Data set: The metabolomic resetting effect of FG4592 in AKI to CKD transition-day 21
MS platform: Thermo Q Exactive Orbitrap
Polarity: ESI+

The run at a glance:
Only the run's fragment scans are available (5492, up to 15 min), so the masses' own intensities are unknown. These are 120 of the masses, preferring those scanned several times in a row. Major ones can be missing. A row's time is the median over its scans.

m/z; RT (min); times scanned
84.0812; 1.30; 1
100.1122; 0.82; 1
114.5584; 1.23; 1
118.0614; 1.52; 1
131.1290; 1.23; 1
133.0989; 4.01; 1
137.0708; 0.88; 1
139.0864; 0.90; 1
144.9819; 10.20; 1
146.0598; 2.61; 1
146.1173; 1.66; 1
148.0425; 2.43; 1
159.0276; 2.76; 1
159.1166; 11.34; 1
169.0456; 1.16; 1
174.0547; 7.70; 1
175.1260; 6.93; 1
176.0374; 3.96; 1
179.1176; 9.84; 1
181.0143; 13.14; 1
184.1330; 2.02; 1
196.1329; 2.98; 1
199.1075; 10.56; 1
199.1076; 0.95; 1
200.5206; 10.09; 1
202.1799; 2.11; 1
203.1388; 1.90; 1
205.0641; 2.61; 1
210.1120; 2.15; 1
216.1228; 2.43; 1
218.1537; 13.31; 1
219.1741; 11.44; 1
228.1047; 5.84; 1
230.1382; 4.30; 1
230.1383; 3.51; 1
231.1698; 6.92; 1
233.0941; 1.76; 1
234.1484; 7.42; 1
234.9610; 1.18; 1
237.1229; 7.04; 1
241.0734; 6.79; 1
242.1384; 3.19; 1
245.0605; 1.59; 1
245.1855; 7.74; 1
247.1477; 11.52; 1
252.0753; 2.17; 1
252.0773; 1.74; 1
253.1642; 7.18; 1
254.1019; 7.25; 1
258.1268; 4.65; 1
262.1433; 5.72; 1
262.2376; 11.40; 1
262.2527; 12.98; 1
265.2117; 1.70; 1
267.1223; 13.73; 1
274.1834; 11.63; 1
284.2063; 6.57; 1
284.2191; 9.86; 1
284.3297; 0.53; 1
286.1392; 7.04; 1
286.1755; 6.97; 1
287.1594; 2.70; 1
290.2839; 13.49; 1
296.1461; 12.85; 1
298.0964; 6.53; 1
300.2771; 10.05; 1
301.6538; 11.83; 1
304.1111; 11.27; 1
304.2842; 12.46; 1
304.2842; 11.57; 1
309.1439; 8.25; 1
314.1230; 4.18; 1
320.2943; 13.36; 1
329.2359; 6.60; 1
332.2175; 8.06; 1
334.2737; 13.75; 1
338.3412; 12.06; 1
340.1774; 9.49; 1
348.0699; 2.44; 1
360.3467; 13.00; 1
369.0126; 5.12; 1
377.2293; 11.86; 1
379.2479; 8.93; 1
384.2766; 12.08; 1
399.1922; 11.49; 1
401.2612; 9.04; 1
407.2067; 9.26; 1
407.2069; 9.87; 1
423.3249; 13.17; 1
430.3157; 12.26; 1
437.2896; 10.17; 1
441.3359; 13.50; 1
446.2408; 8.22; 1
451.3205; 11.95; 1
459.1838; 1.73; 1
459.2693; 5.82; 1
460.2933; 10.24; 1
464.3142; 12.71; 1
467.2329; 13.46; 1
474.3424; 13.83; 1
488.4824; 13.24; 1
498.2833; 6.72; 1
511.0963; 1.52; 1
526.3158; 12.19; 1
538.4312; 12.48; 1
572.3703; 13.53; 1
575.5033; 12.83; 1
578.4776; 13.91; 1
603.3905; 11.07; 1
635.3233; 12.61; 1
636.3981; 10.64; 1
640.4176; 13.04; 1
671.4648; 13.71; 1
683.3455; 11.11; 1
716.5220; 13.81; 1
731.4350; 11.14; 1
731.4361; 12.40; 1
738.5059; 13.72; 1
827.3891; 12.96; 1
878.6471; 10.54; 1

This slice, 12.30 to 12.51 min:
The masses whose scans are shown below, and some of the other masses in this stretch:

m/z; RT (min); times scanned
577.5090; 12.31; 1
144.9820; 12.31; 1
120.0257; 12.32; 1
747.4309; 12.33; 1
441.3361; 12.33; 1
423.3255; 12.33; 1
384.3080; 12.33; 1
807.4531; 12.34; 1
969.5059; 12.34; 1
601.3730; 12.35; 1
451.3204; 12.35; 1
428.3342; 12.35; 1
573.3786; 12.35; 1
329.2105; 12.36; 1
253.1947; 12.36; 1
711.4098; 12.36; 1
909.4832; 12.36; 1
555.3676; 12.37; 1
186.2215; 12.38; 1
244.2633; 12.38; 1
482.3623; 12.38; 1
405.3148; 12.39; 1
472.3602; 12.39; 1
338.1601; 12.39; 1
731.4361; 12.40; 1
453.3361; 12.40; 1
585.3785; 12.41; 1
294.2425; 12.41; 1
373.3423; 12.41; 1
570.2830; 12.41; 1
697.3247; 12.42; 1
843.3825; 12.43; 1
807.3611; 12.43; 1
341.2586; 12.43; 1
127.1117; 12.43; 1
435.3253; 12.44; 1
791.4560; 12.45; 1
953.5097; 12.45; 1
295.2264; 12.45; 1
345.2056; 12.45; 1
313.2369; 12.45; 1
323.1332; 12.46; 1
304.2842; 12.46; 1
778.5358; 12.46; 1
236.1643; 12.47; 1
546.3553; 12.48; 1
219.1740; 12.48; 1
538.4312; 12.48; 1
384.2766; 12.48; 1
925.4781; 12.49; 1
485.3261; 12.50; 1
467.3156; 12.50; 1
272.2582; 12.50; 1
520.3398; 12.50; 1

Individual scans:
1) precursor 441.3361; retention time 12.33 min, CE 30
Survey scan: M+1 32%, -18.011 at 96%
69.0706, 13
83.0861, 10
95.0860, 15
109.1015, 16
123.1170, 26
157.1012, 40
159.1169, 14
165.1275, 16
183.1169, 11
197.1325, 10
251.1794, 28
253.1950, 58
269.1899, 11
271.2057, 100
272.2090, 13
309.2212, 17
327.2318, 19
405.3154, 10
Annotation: The ion is C29H45O3+. (p = 0.96).
Peak formulas, by exact mass:
  69.0706 = C5H9+
  83.0861 = C6H11+
  95.0860 = C7H11+
  109.1015 = C8H13+
  123.1170 = C9H15+
  157.1012 = C12H13+
  159.1169 = C12H15+
  165.1275 = C11H17O+
  183.1169 = C14H15+
  197.1325 = C15H17+
  251.1794 = C19H23+
  253.1950 = C19H25+
  269.1899 = C19H25O+
  271.2057 = C19H27O+
  309.2212 = C22H29O+
  327.2318 = C22H31O2+
  405.3154 = C29H41O+

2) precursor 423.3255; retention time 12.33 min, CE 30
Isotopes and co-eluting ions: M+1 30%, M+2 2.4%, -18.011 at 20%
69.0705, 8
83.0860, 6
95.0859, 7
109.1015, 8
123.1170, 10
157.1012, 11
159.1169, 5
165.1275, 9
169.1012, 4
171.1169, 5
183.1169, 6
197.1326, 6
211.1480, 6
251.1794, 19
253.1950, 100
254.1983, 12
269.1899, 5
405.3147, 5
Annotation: The ion is C29H43O2+. (p = 0.95).
Peak formulas, by exact mass:
  69.0705 = C5H9+
  83.0860 = C6H11+
  95.0859 = C7H11+
  109.1015 = C8H13+
  123.1170 = C9H15+
  157.1012 = C12H13+
  159.1169 = C12H15+
  165.1275 = C11H17O+
  169.1012 = C13H13+
  171.1169 = C13H15+
  183.1169 = C14H15+
  197.1326 = C15H17+
  211.1480 = C16H19+
  251.1794 = C19H23+
  253.1950 = C19H25+
  269.1899 = C19H25O+
  405.3147 = C29H41O+

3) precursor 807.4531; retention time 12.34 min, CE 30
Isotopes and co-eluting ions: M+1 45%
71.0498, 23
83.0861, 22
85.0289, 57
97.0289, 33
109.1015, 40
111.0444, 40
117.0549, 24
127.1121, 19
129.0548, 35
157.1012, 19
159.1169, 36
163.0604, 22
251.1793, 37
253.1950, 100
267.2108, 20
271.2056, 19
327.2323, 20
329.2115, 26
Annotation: The ion is C43H67O14+. (p = 0.96).
Peak formulas, by exact mass:
  71.0498 = C4H7O+
  83.0861 = C6H11+
  85.0289 = C4H5O2+
  97.0289 = C5H5O2+
  109.1015 = C8H13+
  111.0444 = C6H7O2+
  117.0549 = C5H9O3+
  127.1121 = C8H15O+
  129.0548 = C6H9O3+
  157.1012 = C12H13+
  159.1169 = C12H15+
  163.0604 = C6H11O5+
  251.1793 = C19H23+
  253.1950 = C19H25+
  267.2108 = C20H27+
  271.2056 = C19H27O+
  327.2323 = C22H31O2+
  329.2115 = C21H29O3+

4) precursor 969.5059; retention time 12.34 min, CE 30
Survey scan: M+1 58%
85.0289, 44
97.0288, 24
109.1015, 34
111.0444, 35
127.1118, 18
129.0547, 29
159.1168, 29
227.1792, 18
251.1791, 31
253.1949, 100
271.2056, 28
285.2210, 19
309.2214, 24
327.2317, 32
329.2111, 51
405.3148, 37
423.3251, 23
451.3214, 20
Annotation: Small ions: 159.1168 C12H15+, 129.0547 C6H9O3+, 127.1118 C8H15O+, 111.0444 C6H7O2+, 109.1015 C8H13+, 97.0288 C5H5O2+, 85.0289 C4H5O2+. No formula scored well. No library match.

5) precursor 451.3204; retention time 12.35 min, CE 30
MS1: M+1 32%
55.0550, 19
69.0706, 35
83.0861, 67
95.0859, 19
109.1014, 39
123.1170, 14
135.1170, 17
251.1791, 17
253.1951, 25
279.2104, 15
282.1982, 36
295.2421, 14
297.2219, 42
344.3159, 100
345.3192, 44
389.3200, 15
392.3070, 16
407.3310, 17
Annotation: The ion is C30H43O3+. Another ion of the same compound would help confirm this. (p = 0.94).
Peak formulas, by exact mass:
  55.0550 = C4H7+
  69.0706 = C5H9+
  83.0861 = C6H11+
  95.0859 = C7H11+
  109.1014 = C8H13+
  123.1170 = C9H15+
  135.1170 = C10H15+
  251.1791 = C19H23+
  253.1951 = C19H25+
  279.2104 = C21H27+
  282.1982 = C20H26O+•
  295.2421 = C22H31+
  297.2219 = C21H29O+
  389.3200 = C29H41+
  392.3070 = C28H40O+•
  407.3310 = C29H43O+

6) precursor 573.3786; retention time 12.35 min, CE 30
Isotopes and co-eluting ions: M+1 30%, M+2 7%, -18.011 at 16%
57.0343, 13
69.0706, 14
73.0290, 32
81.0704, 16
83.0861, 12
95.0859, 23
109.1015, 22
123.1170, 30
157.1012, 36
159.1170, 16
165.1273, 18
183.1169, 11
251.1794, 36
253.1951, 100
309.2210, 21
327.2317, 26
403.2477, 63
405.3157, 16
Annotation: Ion formula probably C34H53O7+. (p = 0.63).
Peak formulas, by exact mass:
  57.0343 = C3H5O+
  69.0706 = C5H9+
  73.0290 = C3H5O2+
  81.0704 = C6H9+
  83.0861 = C6H11+
  95.0859 = C7H11+
  109.1015 = C8H13+
  123.1170 = C9H15+
  157.1012 = C12H13+
  159.1170 = C12H15+
  165.1273 = C11H17O+
  183.1169 = C14H15+
  251.1794 = C19H23+
  253.1951 = C19H25+
  309.2210 = C22H29O+
  327.2317 = C22H31O2+
  403.2477 = C24H35O5+
  405.3157 = C29H41O+

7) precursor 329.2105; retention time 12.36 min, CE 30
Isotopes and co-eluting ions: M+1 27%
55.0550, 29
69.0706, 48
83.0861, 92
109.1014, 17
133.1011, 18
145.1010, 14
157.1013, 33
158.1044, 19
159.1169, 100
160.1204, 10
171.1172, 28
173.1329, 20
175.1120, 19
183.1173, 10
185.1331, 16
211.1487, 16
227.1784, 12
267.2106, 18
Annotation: The ion is C21H29O3+. (p = 0.97).
Peak formulas, by exact mass:
  55.0550 = C4H7+
  69.0706 = C5H9+
  83.0861 = C6H11+
  109.1014 = C8H13+
  133.1011 = C10H13+
  145.1010 = C11H13+
  157.1013 = C12H13+
  159.1169 = C12H15+
  171.1172 = C13H15+
  173.1329 = C13H17+
  175.1120 = C12H15O+
  183.1173 = C14H15+
  185.1331 = C14H17+
  211.1487 = C16H19+
  267.2106 = C20H27+

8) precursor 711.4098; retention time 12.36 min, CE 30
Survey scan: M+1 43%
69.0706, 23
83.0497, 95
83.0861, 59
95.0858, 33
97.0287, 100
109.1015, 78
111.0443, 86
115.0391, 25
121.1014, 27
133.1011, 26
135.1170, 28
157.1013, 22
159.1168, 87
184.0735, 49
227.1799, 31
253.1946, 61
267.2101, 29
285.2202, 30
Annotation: Small ions: 159.1168 C12H15+, 157.1013 C12H13+, 135.1170 C10H15+, 133.1011 C10H13+, 121.1014 C9H13+, 115.0391 C5H7O3+, 111.0443 C6H7O2+, 109.1015 C8H13+, 97.0287 C5H5O2+, 95.0858 C7H11+, 83.0861 C6H11+, 83.0497 C5H7O+, 69.0706 C5H9+. No formula scored well. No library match.

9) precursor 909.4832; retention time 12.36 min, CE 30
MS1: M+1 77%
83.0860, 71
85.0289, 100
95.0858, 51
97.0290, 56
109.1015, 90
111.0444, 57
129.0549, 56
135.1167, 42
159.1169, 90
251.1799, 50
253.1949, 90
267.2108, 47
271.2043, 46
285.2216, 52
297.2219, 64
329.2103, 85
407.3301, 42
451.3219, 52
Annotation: Ion formula probably C47H73O17+. (p = 0.61).
Peak formulas, by exact mass:
  83.0860 = C6H11+
  85.0289 = C4H5O2+
  95.0858 = C7H11+
  97.0290 = C5H5O2+
  109.1015 = C8H13+
  111.0444 = C6H7O2+
  129.0549 = C6H9O3+
  135.1167 = C10H15+
  159.1169 = C12H15+
  251.1799 = C19H23+
  253.1949 = C19H25+
  267.2108 = C20H27+
  285.2216 = C20H29O+
  297.2219 = C21H29O+
  451.3219 = C30H43O3+

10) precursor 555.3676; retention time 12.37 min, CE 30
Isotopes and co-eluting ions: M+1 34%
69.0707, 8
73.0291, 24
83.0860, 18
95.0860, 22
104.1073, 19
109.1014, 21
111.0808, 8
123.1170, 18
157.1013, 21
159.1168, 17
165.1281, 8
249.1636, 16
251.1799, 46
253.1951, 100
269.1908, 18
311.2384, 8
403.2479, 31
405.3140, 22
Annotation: Ion formula probably C34H51O6+. (p = 0.83).
Peak formulas, by exact mass:
  69.0707 = C5H9+
  73.0291 = C3H5O2+
  83.0860 = C6H11+
  95.0860 = C7H11+
  109.1014 = C8H13+
  111.0808 = C7H11O+
  123.1170 = C9H15+
  157.1013 = C12H13+
  159.1168 = C12H15+
  165.1281 = C11H17O+
  249.1636 = C19H21+
  251.1799 = C19H23+
  253.1951 = C19H25+
  269.1908 = C19H25O+
  311.2384 = C22H31O+
  403.2479 = C24H35O5+

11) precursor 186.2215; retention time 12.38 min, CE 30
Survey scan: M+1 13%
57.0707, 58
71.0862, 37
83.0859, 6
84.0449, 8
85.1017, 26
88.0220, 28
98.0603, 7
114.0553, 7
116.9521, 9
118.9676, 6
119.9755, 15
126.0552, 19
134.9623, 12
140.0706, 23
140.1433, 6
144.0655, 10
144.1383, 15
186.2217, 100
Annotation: The ion is C12H28N+.

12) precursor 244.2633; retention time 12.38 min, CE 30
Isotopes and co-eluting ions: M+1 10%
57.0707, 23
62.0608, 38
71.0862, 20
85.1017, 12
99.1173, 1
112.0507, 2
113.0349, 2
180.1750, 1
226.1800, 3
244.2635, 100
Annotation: C15H34NO+; most likely C15H33NO as [M+H]+. No structure assigned. (p = 0.99).
Possible structures for C15H33NO [M+H]+ (probability):
  2-(tridecan-2-ylamino)ethanol, CCCCCCCCCCCC(C)NCCO: 0.16
  not listed: 0.84
Peak formulas, by exact mass:
  57.0707 = C4H9+
  62.0608 = C2H8NO+
  71.0862 = C5H11+
  85.1017 = C6H13+
  244.2635 = C15H34NO+ precursor

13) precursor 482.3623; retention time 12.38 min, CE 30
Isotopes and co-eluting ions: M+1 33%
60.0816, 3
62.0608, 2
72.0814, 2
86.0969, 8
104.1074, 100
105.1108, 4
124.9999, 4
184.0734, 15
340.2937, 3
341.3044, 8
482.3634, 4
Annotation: Likely the lipid LPC O-16:0 (C24H52NO6P, [M+H]+). (p = 0.83).
Peak formulas, by exact mass:
  86.0969 = C5H12N+
  104.1074 = C5H14NO+
  184.0734 = C5H15NO4P+
  482.3634 = C24H53NO6P+ precursor

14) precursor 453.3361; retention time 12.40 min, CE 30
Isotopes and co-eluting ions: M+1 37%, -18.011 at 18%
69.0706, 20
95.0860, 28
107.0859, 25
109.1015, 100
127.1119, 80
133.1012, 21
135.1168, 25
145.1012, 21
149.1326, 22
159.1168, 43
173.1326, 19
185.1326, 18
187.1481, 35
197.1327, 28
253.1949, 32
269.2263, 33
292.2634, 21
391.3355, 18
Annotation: The ion is C30H45O3+. (p = 1.00).
Peak formulas, by exact mass:
  69.0706 = C5H9+
  95.0860 = C7H11+
  107.0859 = C8H11+
  109.1015 = C8H13+
  127.1119 = C8H15O+
  133.1012 = C10H13+
  135.1168 = C10H15+
  145.1012 = C11H13+
  149.1326 = C11H17+
  159.1168 = C12H15+
  173.1326 = C13H17+
  185.1326 = C14H17+
  187.1481 = C14H19+
  197.1327 = C15H17+
  253.1949 = C19H25+
  269.2263 = C20H29+
  391.3355 = C29H43+

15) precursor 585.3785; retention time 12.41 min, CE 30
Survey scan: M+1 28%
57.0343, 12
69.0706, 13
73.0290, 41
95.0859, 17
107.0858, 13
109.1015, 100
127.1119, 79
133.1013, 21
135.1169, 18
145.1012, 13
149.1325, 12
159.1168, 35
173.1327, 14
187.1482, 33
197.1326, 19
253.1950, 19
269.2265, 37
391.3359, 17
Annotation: Ion formula probably C35H53O7+. (p = 0.78).
Peak formulas, by exact mass:
  57.0343 = C3H5O+
  69.0706 = C5H9+
  73.0290 = C3H5O2+
  95.0859 = C7H11+
  107.0858 = C8H11+
  109.1015 = C8H13+
  127.1119 = C8H15O+
  133.1013 = C10H13+
  135.1169 = C10H15+
  145.1012 = C11H13+
  149.1325 = C11H17+
  159.1168 = C12H15+
  173.1327 = C13H17+
  187.1482 = C14H19+
  197.1326 = C15H17+
  253.1950 = C19H25+
  269.2265 = C20H29+
  391.3359 = C29H43+

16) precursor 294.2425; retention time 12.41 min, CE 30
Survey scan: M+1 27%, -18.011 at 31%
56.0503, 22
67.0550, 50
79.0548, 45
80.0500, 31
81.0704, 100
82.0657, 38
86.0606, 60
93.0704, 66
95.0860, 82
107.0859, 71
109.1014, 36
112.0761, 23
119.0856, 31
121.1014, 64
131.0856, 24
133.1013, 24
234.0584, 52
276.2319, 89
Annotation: The ion is C18H32NO2+. (p = 0.99).
Peak formulas, by exact mass:
  56.0503 = C3H6N+
  67.0550 = C5H7+
  79.0548 = C6H7+
  80.0500 = C5H6N+
  81.0704 = C6H9+
  82.0657 = C5H8N+
  86.0606 = C4H8NO+
  93.0704 = C7H9+
  95.0860 = C7H11+
  107.0859 = C8H11+
  109.1014 = C8H13+
  112.0761 = C6H10NO+
  119.0856 = C9H11+
  121.1014 = C9H13+
  131.0856 = C10H11+
  133.1013 = C10H13+
  276.2319 = C18H30NO+

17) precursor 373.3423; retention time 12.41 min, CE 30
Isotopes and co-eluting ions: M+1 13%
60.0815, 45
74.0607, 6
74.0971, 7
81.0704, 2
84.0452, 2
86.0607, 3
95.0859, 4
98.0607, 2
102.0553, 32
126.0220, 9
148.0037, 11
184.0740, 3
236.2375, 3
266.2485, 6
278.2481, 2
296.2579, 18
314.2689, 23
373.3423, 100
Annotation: The ion is C21H45N2O3+. Another ion of the same compound would help confirm this. (p = 0.90).
Peak formulas, by exact mass:
  60.0815 = C3H10N+
  74.0607 = C3H8NO+
  74.0971 = C4H12N+
  81.0704 = C6H9+
  84.0452 = C4H6NO+
  86.0607 = C4H8NO+
  95.0859 = C7H11+
  98.0607 = C5H8NO+
  102.0553 = C4H8NO2+
  278.2481 = C18H32NO+
  314.2689 = C18H36NO3+
  373.3423 = C21H45N2O3+ precursor

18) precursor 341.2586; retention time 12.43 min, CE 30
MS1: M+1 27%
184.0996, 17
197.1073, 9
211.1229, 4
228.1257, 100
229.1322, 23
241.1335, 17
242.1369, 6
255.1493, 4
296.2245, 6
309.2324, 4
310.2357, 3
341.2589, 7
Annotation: C22H33N2O+; most likely C22H32N2O as [M+H]+. No structure assigned. (p = 0.87).
Peak formulas, by exact mass:
  184.0996 = C12H12N2+•
  197.1073 = C13H13N2+
  228.1257 = C14H16N2O+•
  241.1335 = C15H17N2O+
  255.1493 = C16H19N2O+
  309.2324 = C21H29N2+
  341.2589 = C22H33N2O+ precursor

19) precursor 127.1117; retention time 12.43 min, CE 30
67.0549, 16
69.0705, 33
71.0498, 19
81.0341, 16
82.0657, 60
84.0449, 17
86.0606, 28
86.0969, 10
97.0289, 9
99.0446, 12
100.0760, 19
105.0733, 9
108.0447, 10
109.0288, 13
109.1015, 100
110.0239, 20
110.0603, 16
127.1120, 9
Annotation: Precursor loses H2O to 109.1015. Small ions: 109.1015 C8H13+, 86.0969 C5H12N+, 82.0657 C5H8N+, 71.0498 C4H7O+, 69.0705 C5H9+, 67.0549 C5H7+. No formula scored well. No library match. The spectrum may be mixed.

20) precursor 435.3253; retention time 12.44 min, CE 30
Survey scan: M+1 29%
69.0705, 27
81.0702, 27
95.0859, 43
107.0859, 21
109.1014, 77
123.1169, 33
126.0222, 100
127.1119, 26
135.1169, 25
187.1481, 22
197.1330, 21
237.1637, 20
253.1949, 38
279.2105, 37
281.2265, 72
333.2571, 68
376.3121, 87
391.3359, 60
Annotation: Ion formula probably C30H43O2+. (p = 0.59).
Peak formulas, by exact mass:
  69.0705 = C5H9+
  81.0702 = C6H9+
  95.0859 = C7H11+
  107.0859 = C8H11+
  109.1014 = C8H13+
  123.1169 = C9H15+
  127.1119 = C8H15O+
  135.1169 = C10H15+
  187.1481 = C14H19+
  197.1330 = C15H17+
  237.1637 = C18H21+
  253.1949 = C19H25+
  279.2105 = C21H27+
  281.2265 = C21H29+
  376.3121 = C28H40+•
  391.3359 = C29H43+

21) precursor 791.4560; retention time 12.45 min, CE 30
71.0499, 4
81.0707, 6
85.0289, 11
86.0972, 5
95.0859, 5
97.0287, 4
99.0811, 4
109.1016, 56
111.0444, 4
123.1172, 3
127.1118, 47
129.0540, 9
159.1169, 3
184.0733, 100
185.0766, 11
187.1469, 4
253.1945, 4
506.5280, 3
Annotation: Small ions: 127.1118 C8H15O+, 109.1016 C8H13+, 86.0972 C5H12N+, 85.0289 C4H5O2+. No formula scored well. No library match.

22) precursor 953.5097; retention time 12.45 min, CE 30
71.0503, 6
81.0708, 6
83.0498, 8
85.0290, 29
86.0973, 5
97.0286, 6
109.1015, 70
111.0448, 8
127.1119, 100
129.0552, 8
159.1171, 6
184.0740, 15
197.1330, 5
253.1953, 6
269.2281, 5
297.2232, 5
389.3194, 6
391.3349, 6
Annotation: Ion formula probably C49H77O18+. (p = 0.73).
Peak formulas, by exact mass:
  71.0503 = C4H7O+
  81.0708 = C6H9+
  83.0498 = C5H7O+
  85.0290 = C4H5O2+
  97.0286 = C5H5O2+
  109.1015 = C8H13+
  111.0448 = C6H7O2+
  127.1119 = C8H15O+
  129.0552 = C6H9O3+
  159.1171 = C12H15+
  197.1330 = C15H17+
  253.1953 = C19H25+

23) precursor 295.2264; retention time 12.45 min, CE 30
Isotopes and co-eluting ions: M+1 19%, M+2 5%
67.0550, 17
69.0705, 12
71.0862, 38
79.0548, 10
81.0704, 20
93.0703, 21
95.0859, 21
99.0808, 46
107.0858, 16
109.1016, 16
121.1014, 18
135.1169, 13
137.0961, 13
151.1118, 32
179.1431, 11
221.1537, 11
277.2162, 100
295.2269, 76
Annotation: The ion is C18H31O3+. (p = 1.00).
Peak formulas, by exact mass:
  67.0550 = C5H7+
  69.0705 = C5H9+
  71.0862 = C5H11+
  79.0548 = C6H7+
  81.0704 = C6H9+
  93.0703 = C7H9+
  95.0859 = C7H11+
  99.0808 = C6H11O+
  107.0858 = C8H11+
  109.1016 = C8H13+
  121.1014 = C9H13+
  135.1169 = C10H15+
  137.0961 = C9H13O+
  151.1118 = C10H15O+
  179.1431 = C12H19O+
  221.1537 = C14H21O2+
  277.2162 = C18H29O2+
  295.2269 = C18H31O3+ precursor

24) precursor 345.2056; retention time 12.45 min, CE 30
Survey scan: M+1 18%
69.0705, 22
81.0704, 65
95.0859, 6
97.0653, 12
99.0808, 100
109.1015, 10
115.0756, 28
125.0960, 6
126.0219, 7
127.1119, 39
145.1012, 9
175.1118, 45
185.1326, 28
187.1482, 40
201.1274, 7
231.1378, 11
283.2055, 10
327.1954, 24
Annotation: The ion is C21H29O4+. (p = 0.99).
Peak formulas, by exact mass:
  69.0705 = C5H9+
  81.0704 = C6H9+
  95.0859 = C7H11+
  97.0653 = C6H9O+
  99.0808 = C6H11O+
  109.1015 = C8H13+
  115.0756 = C6H11O2+
  125.0960 = C8H13O+
  127.1119 = C8H15O+
  145.1012 = C11H13+
  175.1118 = C12H15O+
  185.1326 = C14H17+
  187.1482 = C14H19+
  201.1274 = C14H17O+
  231.1378 = C15H19O2+
  283.2055 = C20H27O+
  327.1954 = C21H27O3+

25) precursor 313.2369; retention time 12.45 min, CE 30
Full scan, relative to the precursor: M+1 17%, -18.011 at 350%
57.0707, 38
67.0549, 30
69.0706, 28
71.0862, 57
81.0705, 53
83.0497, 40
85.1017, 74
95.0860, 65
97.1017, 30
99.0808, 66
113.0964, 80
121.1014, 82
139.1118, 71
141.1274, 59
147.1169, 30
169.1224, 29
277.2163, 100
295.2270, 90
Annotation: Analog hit: FA 18:1;O2 | [M+H-H2O]+ | delta +15.9949 | +O. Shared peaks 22, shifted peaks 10. Ion formula C18H33O4+. Likely change: an extra oxygen (hydroxylated or oxidized form). Treat the relationship as a lead only.
Peak formulas, by exact mass:
  57.0707 = C4H9+
  67.0549 = C5H7+
  69.0706 = C5H9+
  71.0862 = C5H11+
  81.0705 = C6H9+
  83.0497 = C5H7O+
  85.1017 = C6H13+
  95.0860 = C7H11+
  97.1017 = C7H13+
  99.0808 = C6H11O+
  113.0964 = C7H13O+
  121.1014 = C9H13+
  139.1118 = C9H15O+
  147.1169 = C11H15+
  169.1224 = C10H17O2+
  277.2163 = C18H29O2+
  295.2270 = C18H31O3+

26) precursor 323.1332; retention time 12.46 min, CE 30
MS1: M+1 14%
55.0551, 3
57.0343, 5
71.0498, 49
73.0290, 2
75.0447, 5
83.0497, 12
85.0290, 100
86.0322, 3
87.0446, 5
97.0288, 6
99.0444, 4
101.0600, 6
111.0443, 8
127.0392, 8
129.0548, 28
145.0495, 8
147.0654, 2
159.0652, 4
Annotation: The ion is C13H23O9+. (p = 1.00).
Possible structures for C13H24O10 [M+H-H2O]+ (probability):
  methyl 2-O-fucopyranosyl-galactoside, COC1OC(CO)C(O)C(O)C1OC1OC(C)C(O)C(O)C1O: 0.06
  COC1C(O)C(CO)OC(O)C1OC1OC(C)C(O)C(O)C1O: 0.06
  not listed: 0.88
Peak formulas, by exact mass:
  57.0343 = C3H5O+
  71.0498 = C4H7O+
  75.0447 = C3H7O2+
  83.0497 = C5H7O+
  85.0290 = C4H5O2+
  87.0446 = C4H7O2+
  97.0288 = C5H5O2+
  99.0444 = C5H7O2+
  101.0600 = C5H9O2+
  111.0443 = C6H7O2+
  127.0392 = C6H7O3+
  129.0548 = C6H9O3+
  145.0495 = C6H9O4+

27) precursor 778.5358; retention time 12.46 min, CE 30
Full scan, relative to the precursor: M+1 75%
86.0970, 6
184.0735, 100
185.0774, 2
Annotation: Lipid: PC 36:6 (C44H76NO8P, [M+H]+).
Peak formulas, by exact mass:
  86.0970 = C5H12N+
  184.0735 = C5H15NO4P+

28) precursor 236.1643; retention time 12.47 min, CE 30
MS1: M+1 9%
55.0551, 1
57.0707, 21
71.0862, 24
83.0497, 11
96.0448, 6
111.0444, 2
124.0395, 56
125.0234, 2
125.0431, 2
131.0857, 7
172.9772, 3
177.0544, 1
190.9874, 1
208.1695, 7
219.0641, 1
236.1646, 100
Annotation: The ion is C14H22NO2+. (p = 0.98).
Peak formulas, by exact mass:
  57.0707 = C4H9+
  71.0862 = C5H11+
  83.0497 = C5H7O+
  96.0448 = C5H6NO+
  111.0444 = C6H7O2+
  124.0395 = C6H6NO2+
  131.0857 = C10H11+
  208.1695 = C13H22NO+
  236.1646 = C14H22NO2+ precursor

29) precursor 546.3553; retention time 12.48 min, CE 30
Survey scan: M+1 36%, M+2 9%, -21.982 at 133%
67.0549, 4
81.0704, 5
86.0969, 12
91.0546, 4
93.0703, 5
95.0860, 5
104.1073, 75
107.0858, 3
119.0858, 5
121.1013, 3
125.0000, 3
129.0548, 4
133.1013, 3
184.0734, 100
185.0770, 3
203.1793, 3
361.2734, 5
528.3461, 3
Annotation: Tentatively the lipid LPC 20:3 (C28H52NO7P, [M+H]+). (p = 0.60).
Peak formulas, by exact mass:
  67.0549 = C5H7+
  81.0704 = C6H9+
  86.0969 = C5H12N+
  91.0546 = C7H7+
  93.0703 = C7H9+
  95.0860 = C7H11+
  104.1073 = C5H14NO+
  119.0858 = C9H11+
  184.0734 = C5H15NO4P+
  361.2734 = C23H37O3+

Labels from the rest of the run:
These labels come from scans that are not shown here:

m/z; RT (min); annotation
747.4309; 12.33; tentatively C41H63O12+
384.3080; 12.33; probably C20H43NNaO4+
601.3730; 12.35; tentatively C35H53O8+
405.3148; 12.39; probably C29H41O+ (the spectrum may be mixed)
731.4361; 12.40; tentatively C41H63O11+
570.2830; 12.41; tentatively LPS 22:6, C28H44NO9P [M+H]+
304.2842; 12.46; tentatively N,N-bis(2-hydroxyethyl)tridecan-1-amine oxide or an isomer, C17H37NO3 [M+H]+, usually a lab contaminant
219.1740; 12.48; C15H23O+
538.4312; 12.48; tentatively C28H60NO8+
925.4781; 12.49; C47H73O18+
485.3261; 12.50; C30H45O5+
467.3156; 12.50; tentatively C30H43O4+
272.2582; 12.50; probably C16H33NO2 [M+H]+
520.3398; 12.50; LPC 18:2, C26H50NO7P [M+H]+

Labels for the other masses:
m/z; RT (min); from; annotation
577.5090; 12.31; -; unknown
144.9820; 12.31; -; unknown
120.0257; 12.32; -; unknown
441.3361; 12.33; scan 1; C29H45O3+
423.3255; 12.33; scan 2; C29H43O2+
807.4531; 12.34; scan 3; C43H67O14+
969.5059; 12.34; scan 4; unknown
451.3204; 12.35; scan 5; probably C30H43O3+
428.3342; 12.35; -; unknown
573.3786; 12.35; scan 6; tentatively C34H53O7+
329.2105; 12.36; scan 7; C21H29O3+
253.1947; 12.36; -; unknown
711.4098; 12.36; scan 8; unknown
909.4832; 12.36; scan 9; tentatively C47H73O17+
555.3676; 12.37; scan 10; tentatively C34H51O6+
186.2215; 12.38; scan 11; probably C12H28N+
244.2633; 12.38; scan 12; probably C15H33NO [M+H]+
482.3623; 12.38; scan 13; likely LPC O-16:0, C24H52NO6P [M+H]+
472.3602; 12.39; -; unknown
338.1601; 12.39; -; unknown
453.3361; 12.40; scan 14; C30H45O3+
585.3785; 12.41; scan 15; tentatively C35H53O7+
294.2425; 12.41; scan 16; C18H32NO2+
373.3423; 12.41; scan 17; probably C21H45N2O3+
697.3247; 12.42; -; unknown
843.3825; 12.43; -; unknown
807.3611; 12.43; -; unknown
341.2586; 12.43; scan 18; probably C22H32N2O [M+H]+
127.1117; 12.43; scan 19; unknown
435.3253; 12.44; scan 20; tentatively C30H43O2+
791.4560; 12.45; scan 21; unknown
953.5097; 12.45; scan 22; tentatively C49H77O18+
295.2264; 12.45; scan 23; C18H31O3+
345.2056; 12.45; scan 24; C21H29O4+
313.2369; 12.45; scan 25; C18H33O4+
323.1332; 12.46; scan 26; C13H23O9+
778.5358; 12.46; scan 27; PC 36:6, C44H76NO8P [M+H]+
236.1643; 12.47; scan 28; C14H22NO2+
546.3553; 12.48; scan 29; tentatively LPC 20:3, C28H52NO7P [M+H]+
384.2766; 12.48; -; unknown